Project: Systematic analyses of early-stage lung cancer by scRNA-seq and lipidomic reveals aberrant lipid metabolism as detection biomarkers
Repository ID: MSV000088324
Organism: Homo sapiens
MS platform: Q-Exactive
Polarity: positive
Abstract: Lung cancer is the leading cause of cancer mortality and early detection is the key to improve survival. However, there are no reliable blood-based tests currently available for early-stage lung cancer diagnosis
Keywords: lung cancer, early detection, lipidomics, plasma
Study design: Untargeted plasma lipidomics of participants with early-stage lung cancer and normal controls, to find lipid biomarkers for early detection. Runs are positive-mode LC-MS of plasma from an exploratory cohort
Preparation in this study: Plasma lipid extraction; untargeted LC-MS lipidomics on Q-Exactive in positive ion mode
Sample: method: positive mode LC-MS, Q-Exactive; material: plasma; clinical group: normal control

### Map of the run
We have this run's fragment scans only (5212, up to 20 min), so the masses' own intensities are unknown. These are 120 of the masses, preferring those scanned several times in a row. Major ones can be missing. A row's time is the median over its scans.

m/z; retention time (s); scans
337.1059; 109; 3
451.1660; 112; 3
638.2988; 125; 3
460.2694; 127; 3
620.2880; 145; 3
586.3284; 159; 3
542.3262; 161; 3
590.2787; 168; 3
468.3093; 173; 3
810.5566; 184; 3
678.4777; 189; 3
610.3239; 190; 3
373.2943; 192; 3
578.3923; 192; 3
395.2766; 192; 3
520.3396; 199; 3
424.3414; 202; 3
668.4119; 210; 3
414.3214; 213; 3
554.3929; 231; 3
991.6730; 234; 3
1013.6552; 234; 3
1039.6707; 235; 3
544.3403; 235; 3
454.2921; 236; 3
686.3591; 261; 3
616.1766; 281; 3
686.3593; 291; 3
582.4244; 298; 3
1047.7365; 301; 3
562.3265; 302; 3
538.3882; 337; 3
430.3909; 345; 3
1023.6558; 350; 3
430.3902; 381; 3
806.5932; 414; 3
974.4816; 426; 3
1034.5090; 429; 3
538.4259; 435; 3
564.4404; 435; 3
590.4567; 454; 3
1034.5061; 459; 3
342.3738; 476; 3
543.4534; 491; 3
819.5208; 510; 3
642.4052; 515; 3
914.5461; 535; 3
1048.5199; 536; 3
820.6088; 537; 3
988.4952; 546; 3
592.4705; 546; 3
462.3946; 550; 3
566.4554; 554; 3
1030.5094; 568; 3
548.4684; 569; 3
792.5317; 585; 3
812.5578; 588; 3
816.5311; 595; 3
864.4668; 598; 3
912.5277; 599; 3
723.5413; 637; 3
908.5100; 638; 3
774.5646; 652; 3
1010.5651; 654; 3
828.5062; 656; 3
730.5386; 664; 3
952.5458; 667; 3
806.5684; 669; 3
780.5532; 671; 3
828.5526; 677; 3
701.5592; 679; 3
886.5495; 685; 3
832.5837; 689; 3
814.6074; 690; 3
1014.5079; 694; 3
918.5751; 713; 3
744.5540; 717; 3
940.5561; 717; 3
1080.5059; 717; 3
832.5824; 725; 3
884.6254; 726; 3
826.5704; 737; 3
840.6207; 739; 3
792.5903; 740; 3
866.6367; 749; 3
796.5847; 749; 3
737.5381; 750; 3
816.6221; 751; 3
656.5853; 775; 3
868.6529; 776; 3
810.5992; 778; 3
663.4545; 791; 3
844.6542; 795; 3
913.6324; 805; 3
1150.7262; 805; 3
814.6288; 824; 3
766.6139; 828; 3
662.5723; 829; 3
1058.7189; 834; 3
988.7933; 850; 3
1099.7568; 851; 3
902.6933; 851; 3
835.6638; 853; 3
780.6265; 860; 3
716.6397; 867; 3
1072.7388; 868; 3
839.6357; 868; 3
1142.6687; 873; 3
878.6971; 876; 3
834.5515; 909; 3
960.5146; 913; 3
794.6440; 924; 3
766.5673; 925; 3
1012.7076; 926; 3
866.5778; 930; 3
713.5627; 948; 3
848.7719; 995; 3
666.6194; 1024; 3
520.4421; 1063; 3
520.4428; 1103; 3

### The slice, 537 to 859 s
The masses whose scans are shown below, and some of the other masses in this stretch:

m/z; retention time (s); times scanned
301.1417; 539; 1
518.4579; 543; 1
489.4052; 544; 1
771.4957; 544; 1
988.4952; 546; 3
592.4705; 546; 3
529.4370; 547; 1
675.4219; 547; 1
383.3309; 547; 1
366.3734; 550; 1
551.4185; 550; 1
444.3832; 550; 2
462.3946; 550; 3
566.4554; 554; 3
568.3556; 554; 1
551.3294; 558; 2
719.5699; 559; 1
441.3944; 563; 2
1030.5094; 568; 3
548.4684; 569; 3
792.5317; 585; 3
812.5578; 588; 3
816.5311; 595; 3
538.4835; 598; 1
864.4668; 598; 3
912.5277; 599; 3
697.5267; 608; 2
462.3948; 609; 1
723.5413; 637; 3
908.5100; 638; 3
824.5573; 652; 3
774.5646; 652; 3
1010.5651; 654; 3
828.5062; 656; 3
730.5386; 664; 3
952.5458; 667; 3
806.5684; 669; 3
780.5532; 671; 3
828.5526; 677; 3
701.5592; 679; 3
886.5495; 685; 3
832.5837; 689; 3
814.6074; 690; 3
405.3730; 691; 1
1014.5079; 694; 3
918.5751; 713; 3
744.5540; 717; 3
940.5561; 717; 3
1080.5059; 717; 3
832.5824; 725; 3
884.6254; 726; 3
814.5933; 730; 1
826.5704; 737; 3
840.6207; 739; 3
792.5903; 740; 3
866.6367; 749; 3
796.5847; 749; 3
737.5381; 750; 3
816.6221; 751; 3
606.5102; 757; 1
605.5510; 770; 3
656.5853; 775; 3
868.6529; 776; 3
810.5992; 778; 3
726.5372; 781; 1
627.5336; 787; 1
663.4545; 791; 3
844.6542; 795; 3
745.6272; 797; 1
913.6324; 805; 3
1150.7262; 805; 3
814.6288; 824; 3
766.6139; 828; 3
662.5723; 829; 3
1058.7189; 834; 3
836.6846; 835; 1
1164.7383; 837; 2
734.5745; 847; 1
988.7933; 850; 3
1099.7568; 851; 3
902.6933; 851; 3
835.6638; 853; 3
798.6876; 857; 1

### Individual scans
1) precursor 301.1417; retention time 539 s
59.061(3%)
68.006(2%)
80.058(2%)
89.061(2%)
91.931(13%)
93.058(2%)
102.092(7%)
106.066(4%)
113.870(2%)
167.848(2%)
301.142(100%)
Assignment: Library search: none. No formula scored well. Fragments with one fitting formula: 106.066 C7H8N+, 89.061 C4H9O2+, 59.061 C2H7N2+.

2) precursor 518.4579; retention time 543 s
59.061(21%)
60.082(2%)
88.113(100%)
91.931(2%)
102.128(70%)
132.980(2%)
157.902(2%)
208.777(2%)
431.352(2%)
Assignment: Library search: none. No formula scored well. Fragments with one fitting formula: 102.128 C6H16N+, 88.113 C5H14N+, 59.061 C2H7N2+.

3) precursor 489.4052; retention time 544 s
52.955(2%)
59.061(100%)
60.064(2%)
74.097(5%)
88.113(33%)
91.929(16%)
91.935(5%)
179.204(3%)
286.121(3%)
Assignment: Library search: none. Ranked ion formulas (unconfirmed): C30H53N2O3+, score 0.64. If right, neutral C30H52N2O3, [M+H]+. Under C30H53N2O3+: assigned product ions: 88.113 C5H14N+, 74.097 C4H12N+, 59.061 C2H7N2+.

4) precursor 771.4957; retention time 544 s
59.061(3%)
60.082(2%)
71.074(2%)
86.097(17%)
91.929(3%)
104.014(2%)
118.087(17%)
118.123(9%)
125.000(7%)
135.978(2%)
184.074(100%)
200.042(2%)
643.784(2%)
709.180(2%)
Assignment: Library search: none. No formula scored well. Fragments with one fitting formula: 118.123 C6H16NO+, 118.087 C5H12NO2+, 86.097 C5H12N+.

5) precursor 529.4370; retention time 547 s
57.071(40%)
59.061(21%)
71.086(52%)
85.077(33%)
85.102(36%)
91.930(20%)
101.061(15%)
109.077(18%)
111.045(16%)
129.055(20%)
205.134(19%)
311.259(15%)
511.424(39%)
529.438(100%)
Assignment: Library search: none. No formula scored well. Fragments with one fitting formula: 109.077 C6H9N2+, 85.102 C6H13+, 85.077 C4H9N2+, 71.086 C5H11+, 59.061 C2H7N2+, 57.071 C4H9+.

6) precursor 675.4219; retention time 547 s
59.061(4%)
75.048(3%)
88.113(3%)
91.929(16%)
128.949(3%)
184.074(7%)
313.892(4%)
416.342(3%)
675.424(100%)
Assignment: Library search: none. No formula scored well. Fragments with one fitting formula: 88.113 C5H14N+, 59.061 C2H7N2+.

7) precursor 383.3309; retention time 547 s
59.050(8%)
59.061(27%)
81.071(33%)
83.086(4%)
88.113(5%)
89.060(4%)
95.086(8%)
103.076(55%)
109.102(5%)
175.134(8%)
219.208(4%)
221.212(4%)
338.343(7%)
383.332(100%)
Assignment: The ion is C27H43O+. A better scan would help confirm this.

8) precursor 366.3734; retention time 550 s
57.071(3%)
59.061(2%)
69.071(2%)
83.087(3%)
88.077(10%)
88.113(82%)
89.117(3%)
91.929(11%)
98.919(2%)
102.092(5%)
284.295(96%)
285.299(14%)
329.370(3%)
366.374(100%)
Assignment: Ion C24H48NO+, likely [M+H]+ of C24H47NO; structure open. Confidence 0.75.
Assigned peaks: 366.374 C24H48NO+ (precursor); 284.295 C18H38NO+ loss of C6H10; 102.092 C5H12NO+; 88.113 C5H14N+; 88.077 C4H10NO+

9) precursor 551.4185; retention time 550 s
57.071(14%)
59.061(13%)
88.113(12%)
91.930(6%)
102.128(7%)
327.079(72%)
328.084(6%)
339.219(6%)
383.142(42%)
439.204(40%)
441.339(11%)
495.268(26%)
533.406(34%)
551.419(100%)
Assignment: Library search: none. No formula scored well. Fragments with one fitting formula: 102.128 C6H16N+, 88.113 C5H14N+, 59.061 C2H7N2+, 57.071 C4H9+.

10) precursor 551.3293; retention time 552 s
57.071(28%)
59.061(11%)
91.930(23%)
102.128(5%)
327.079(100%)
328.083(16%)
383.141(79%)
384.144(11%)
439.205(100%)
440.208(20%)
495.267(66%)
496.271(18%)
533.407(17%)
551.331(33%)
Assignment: Tentatively bis(2,4-ditert-butylphenyl) phenyl phosphate, CC(C)(C)c1ccc(OP(=O)(Oc2ccccc2)Oc2ccc(C(C)(C)C)cc2C(C)(C)C)c(C(C)(C)C)c1 (C34H47O4P, [M+H]+). Confidence 0.68.
Assigned peaks: 551.331 C34H48O4P+ (precursor); 495.267 C30H40O4P+ loss of C4H8; 439.205 C26H32O4P+; 383.141 C22H24O4P+; 327.079 C18H16O4P+; 57.071 C4H9+
Structure candidates for C34H47O4P [M+H]+, most likely first: bis(2,4-ditert-butylphenyl) phenyl phosphate, CC(C)(C)c1ccc(OP(=O)(Oc2ccccc2)Oc2ccc(C(C)(C)C)cc2C(C)(C)C)c(C(C)(C)C)c1 (0.68); none of these (0.32)

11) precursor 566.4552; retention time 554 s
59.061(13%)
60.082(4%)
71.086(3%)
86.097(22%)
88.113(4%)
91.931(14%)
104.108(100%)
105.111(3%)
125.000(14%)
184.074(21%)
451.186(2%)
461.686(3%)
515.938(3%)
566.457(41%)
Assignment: Likely the lipid PC O-22:0 (C30H64NO6P, [M+H]+). Confidence 0.81.
Assigned peaks: 566.457 C30H65NO6P+ (precursor); 125.000 C2H6O4P+; 104.108 C5H14NO+; 88.113 C5H14N+; 86.097 C5H12N+; 60.082 C3H10N+

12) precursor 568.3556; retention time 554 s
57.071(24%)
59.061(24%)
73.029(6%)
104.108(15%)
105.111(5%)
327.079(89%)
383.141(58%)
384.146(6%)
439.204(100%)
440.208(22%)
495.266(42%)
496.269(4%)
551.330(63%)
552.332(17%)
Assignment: Appears at about the same time as scan 10, and together they fit one molecule, C34H47O4P, as [M+H]+ there and [M+NH4]+ here. So this ion is probably C34H51NO4P+.
Assigned peaks: 551.330 C34H48O4P+ loss of NH3; 495.266 C30H40O4P+ loss of C4H11N; 439.204 C26H32O4P+; 383.141 C22H24O4P+; 327.079 C18H16O4P+; 57.071 C4H9+
Structure candidates for C34H47O4P [M+NH4]+, most likely first: bis(2,4-ditert-butylphenyl) phenyl phosphate, CC(C)(C)c1ccc(OP(=O)(Oc2ccccc2)Oc2ccc(C(C)(C)C)cc2C(C)(C)C)c(C(C)(C)C)c1 (0.44); CC(C)(C)c1ccc(OP(=O)(Oc2ccc(C(C)(C)C)cc2)Oc2ccc(C(C)(C)C)cc2C(C)(C)C)cc1 (in silico) (0.04); none of these (0.52)

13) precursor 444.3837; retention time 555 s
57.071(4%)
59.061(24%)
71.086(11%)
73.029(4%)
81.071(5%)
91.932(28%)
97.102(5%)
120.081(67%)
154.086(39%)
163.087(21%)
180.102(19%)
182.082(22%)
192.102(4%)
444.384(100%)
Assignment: Ion formula probably C29H50NO2+. This ion alone may not settle the call. Confidence 0.85.
Assigned peaks: 444.384 C29H50NO2+ (precursor); 192.102 C11H14NO2+; 180.102 C10H14NO2+; 154.086 C8H12NO2+; 120.081 C8H10N+; 97.102 C7H13+; 81.071 C6H9+; 73.029 C3H5O2+; 71.086 C5H11+; 57.071 C4H9+

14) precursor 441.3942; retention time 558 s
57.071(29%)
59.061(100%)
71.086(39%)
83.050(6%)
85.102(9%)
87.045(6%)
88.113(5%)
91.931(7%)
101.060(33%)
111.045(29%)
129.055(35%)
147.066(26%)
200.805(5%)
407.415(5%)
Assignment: Ion C27H53O4+, likely [M+H]+ of C27H52O4; structure open. Confidence 0.89.
Assigned peaks: 147.066 C6H11O4+; 129.055 C6H9O3+; 111.045 C6H7O2+; 101.060 C5H9O2+; 87.045 C4H7O2+; 85.102 C6H13+; 83.050 C5H7O+; 71.086 C5H11+; 57.071 C4H9+
Structure candidates for C27H52O4 [M+H]+, most likely first: CCCCCCCCCCCCCOC(=O)CCCCC(=O)OCCCCCCCC (in silico) (0.14); none of these (0.86)

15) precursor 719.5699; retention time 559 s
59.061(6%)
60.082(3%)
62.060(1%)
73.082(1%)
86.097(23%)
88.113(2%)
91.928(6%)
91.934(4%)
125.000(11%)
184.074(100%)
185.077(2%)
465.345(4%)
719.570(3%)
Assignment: Ion C39H80N2O7P+, likely [M+H]+ of C39H79N2O7P; structure open. Confidence 0.85.
Assigned peaks: 719.570 C39H80N2O7P+ (precursor); 125.000 C2H6O4P+; 86.097 C5H12N+; 59.061 C2H7N2+

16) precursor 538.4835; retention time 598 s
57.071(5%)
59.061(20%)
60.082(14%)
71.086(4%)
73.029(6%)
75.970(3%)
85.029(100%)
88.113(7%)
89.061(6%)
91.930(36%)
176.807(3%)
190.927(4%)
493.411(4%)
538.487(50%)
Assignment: The ion is C33H64NO4+. Confidence 0.99.
Assigned peaks: 538.487 C33H64NO4+ (precursor); 88.113 C5H14N+; 85.029 C4H5O2+; 73.029 C3H5O2+; 60.082 C3H10N+; 57.071 C4H9+

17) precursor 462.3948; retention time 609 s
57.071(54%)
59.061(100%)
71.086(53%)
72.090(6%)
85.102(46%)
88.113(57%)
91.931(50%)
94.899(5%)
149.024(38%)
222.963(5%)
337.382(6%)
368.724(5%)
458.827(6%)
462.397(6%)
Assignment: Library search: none. No formula scored well. Fragments with one fitting formula: 88.113 C5H14N+, 85.102 C6H13+, 71.086 C5H11+, 59.061 C2H7N2+, 57.071 C4H9+.

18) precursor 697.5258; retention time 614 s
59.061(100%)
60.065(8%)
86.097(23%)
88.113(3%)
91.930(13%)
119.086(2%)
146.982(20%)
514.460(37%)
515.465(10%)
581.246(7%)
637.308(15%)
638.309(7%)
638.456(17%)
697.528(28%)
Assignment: Ion C37H75N2NaO6P+, likely [M+Na]+ of C37H75N2O6P; structure open. Confidence 0.91.
Assigned peaks: 697.528 C37H75N2NaO6P+ (precursor); 638.456 C34H66NNaO6P+ loss of C3H9N; 86.097 C5H12N+; 59.061 C2H7N2+

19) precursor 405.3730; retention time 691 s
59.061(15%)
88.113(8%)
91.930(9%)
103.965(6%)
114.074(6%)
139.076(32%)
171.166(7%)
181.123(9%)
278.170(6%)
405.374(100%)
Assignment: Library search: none. No formula scored well. Fragments with one fitting formula: 88.113 C5H14N+, 59.061 C2H7N2+.

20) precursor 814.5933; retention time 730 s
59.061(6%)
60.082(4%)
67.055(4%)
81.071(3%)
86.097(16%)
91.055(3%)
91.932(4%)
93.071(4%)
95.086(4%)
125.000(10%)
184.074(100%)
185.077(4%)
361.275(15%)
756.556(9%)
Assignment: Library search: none. No formula scored well. Fragments with one fitting formula: 86.097 C5H12N+, 59.061 C2H7N2+.

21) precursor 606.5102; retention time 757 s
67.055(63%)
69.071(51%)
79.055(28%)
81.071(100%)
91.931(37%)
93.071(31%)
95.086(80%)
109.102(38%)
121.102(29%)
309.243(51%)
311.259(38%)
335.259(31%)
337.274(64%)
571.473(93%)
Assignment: The ion is C37H68NO5+. Confidence 1.00.
Assigned peaks: 571.473 C37H63O4+ loss of H2O + NH3; 337.274 C21H37O3+; 335.259 C21H35O3+; 311.259 C19H35O3+; 309.243 C19H33O3+; 121.102 C9H13+; 109.102 C8H13+; 95.086 C7H11+; 93.071 C7H9+; 81.071 C6H9+; 79.055 C6H7+; 69.071 C5H9+; 67.055 C5H7+

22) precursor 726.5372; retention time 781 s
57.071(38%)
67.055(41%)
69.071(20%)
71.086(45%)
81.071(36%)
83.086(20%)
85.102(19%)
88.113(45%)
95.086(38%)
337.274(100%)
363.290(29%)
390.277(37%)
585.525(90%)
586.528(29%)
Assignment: The ion is C41H77NO7P+. Confidence 0.96.
Assigned peaks: 585.525 C39H69O3+; 390.277 C20H41NO4P+; 363.290 C23H39O3+; 337.274 C21H37O3+; 95.086 C7H11+; 88.113 C5H14N+; 85.102 C6H13+; 83.086 C6H11+; 81.071 C6H9+; 71.086 C5H11+; 69.071 C5H9+; 67.055 C5H7+; 57.071 C4H9+

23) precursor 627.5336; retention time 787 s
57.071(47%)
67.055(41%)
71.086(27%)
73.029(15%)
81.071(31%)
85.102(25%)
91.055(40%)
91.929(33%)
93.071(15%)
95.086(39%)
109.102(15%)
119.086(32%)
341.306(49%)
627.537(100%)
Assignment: The ion is C39H72NaO4+. This ion alone may not settle the call. Confidence 0.96.
Assigned peaks: 627.537 C39H72NaO4+ (precursor); 341.306 C21H41O3+; 119.086 C9H11+; 109.102 C8H13+; 95.086 C7H11+; 93.071 C7H9+; 91.055 C7H7+; 85.102 C6H13+; 81.071 C6H9+; 73.029 C3H5O2+; 71.086 C5H11+; 67.055 C5H7+; 57.071 C4H9+

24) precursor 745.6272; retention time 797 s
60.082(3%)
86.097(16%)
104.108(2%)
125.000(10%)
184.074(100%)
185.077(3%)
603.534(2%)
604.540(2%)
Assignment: [M+H]+ of SM 37:1;O2, C42H85N2O6P. Confidence 0.99.
Assigned peaks: 125.000 C2H6O4P+; 86.097 C5H12N+

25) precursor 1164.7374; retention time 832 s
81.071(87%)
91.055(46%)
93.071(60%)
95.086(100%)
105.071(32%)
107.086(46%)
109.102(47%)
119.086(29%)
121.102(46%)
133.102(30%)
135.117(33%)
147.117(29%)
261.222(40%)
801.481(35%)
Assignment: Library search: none. No formula scored well. Fragments with one fitting formula: 135.117 C10H15+, 133.102 C10H13+, 121.102 C9H13+, 119.086 C9H11+, 109.102 C8H13+, 107.086 C8H11+, 105.071 C8H9+, 95.086 C7H11+, 93.071 C7H9+, 91.055 C7H7+, 81.071 C6H9+. Often a marker: 91.055 (benzyl or tropylium); isomers are possible.

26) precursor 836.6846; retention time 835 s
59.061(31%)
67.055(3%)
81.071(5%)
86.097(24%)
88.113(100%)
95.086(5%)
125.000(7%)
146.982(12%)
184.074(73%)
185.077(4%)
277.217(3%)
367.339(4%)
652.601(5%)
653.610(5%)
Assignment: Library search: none. No formula scored well. Fragments with one fitting formula: 95.086 C7H11+, 88.113 C5H14N+, 86.097 C5H12N+, 81.071 C6H9+, 59.061 C2H7N2+.

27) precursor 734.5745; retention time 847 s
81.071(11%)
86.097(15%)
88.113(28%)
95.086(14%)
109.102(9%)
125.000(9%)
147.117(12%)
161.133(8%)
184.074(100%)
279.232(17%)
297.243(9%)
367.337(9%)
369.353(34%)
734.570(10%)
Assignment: [M+H]+ of PC 32:0, C40H80NO8P (rule-based lipid annotation).
Assigned peaks: 734.570 C40H81NO8P+ (precursor); 369.353 C27H45+; 367.337 C27H43+; 297.243 C18H33O3+; 279.232 C18H31O2+; 161.133 C12H17+; 147.117 C11H15+; 125.000 C2H6O4P+; 109.102 C8H13+; 95.086 C7H11+; 88.113 C5H14N+; 86.097 C5H12N+; 81.071 C6H9+

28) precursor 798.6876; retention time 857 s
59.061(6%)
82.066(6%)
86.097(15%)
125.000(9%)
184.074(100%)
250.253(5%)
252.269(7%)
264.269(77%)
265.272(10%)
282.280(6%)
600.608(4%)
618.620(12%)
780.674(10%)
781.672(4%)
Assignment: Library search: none. No formula scored well. Fragments with one fitting formula: 86.097 C5H12N+, 82.066 C5H8N+, 59.061 C2H7N2+.

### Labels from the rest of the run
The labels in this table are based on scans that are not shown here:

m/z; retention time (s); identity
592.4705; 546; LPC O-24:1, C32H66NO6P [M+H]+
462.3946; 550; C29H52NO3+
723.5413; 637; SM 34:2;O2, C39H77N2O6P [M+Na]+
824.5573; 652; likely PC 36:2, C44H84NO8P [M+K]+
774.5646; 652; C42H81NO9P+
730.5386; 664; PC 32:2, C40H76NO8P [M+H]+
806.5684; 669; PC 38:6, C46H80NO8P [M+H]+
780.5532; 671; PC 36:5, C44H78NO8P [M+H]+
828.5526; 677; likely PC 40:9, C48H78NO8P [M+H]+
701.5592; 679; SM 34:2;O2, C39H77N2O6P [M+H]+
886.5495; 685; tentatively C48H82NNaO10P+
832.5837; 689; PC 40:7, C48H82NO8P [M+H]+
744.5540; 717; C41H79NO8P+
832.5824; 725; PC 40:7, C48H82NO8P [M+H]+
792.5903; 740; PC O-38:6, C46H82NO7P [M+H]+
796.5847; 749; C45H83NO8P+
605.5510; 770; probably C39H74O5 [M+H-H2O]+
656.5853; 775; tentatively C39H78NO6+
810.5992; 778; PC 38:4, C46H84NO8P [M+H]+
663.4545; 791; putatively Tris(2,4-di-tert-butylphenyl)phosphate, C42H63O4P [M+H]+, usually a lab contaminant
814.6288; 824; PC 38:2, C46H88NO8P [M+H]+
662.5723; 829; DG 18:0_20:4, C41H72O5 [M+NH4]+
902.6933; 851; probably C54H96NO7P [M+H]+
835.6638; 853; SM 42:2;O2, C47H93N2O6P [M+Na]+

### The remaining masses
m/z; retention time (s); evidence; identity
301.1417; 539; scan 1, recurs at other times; unknown (perhaps background, or a peak's tail)
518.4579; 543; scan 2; unknown
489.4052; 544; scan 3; unknown
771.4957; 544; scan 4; unknown
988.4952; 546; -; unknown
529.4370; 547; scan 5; unknown
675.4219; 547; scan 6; unknown
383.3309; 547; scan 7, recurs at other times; probably C27H43O+ (perhaps background, or a peak's tail)
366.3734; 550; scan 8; probably C24H47NO [M+H]+
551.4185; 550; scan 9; unknown
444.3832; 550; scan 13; tentatively C29H50NO2+
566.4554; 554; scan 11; likely PC O-22:0, C30H64NO6P [M+H]+
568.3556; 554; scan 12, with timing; probably [M+NH4]+ of the molecule that gives 551.3294 (tentatively bis(2,4-ditert-butylphenyl) phenyl phosphate), usually a lab contaminant
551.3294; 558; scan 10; tentatively bis(2,4-ditert-butylphenyl) phenyl phosphate, C34H47O4P [M+H]+, usually a lab contaminant
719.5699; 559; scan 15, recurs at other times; probably C39H79N2O7P [M+H]+ (perhaps background, or a peak's tail)
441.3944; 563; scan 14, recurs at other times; probably C27H52O4 [M+H]+ (perhaps background, or a peak's tail)
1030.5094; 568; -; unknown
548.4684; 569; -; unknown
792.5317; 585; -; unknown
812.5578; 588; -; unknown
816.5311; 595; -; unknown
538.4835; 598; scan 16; C33H64NO4+
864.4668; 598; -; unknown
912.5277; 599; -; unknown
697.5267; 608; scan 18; probably C37H75N2O6P [M+Na]+
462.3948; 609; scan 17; unknown
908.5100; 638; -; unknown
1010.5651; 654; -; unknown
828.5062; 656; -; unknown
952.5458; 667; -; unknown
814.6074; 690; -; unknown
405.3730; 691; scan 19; unknown
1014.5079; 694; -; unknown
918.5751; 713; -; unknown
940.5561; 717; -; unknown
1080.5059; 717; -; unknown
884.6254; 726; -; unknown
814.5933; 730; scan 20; unknown
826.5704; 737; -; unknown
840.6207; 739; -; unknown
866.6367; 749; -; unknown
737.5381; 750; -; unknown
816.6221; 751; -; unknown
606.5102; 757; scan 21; C37H68NO5+
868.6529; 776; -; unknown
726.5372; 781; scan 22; C41H77NO7P+
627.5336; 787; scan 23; probably C39H72NaO4+
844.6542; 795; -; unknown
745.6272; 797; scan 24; SM 37:1;O2, C42H85N2O6P [M+H]+
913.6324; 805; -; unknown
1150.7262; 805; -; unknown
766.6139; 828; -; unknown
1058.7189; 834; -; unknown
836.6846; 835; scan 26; unknown
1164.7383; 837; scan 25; unknown
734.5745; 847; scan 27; PC 32:0, C40H80NO8P [M+H]+
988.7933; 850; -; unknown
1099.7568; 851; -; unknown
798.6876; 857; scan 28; unknown

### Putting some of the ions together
- At 558 s, 2 masses probably come from one molecule, tentatively bis(2,4-ditert-butylphenyl) phenyl phosphate (C34H47O4P), usually a lab contaminant: 551.3294 [M+H]+ and 568.3556 [M+NH4]+.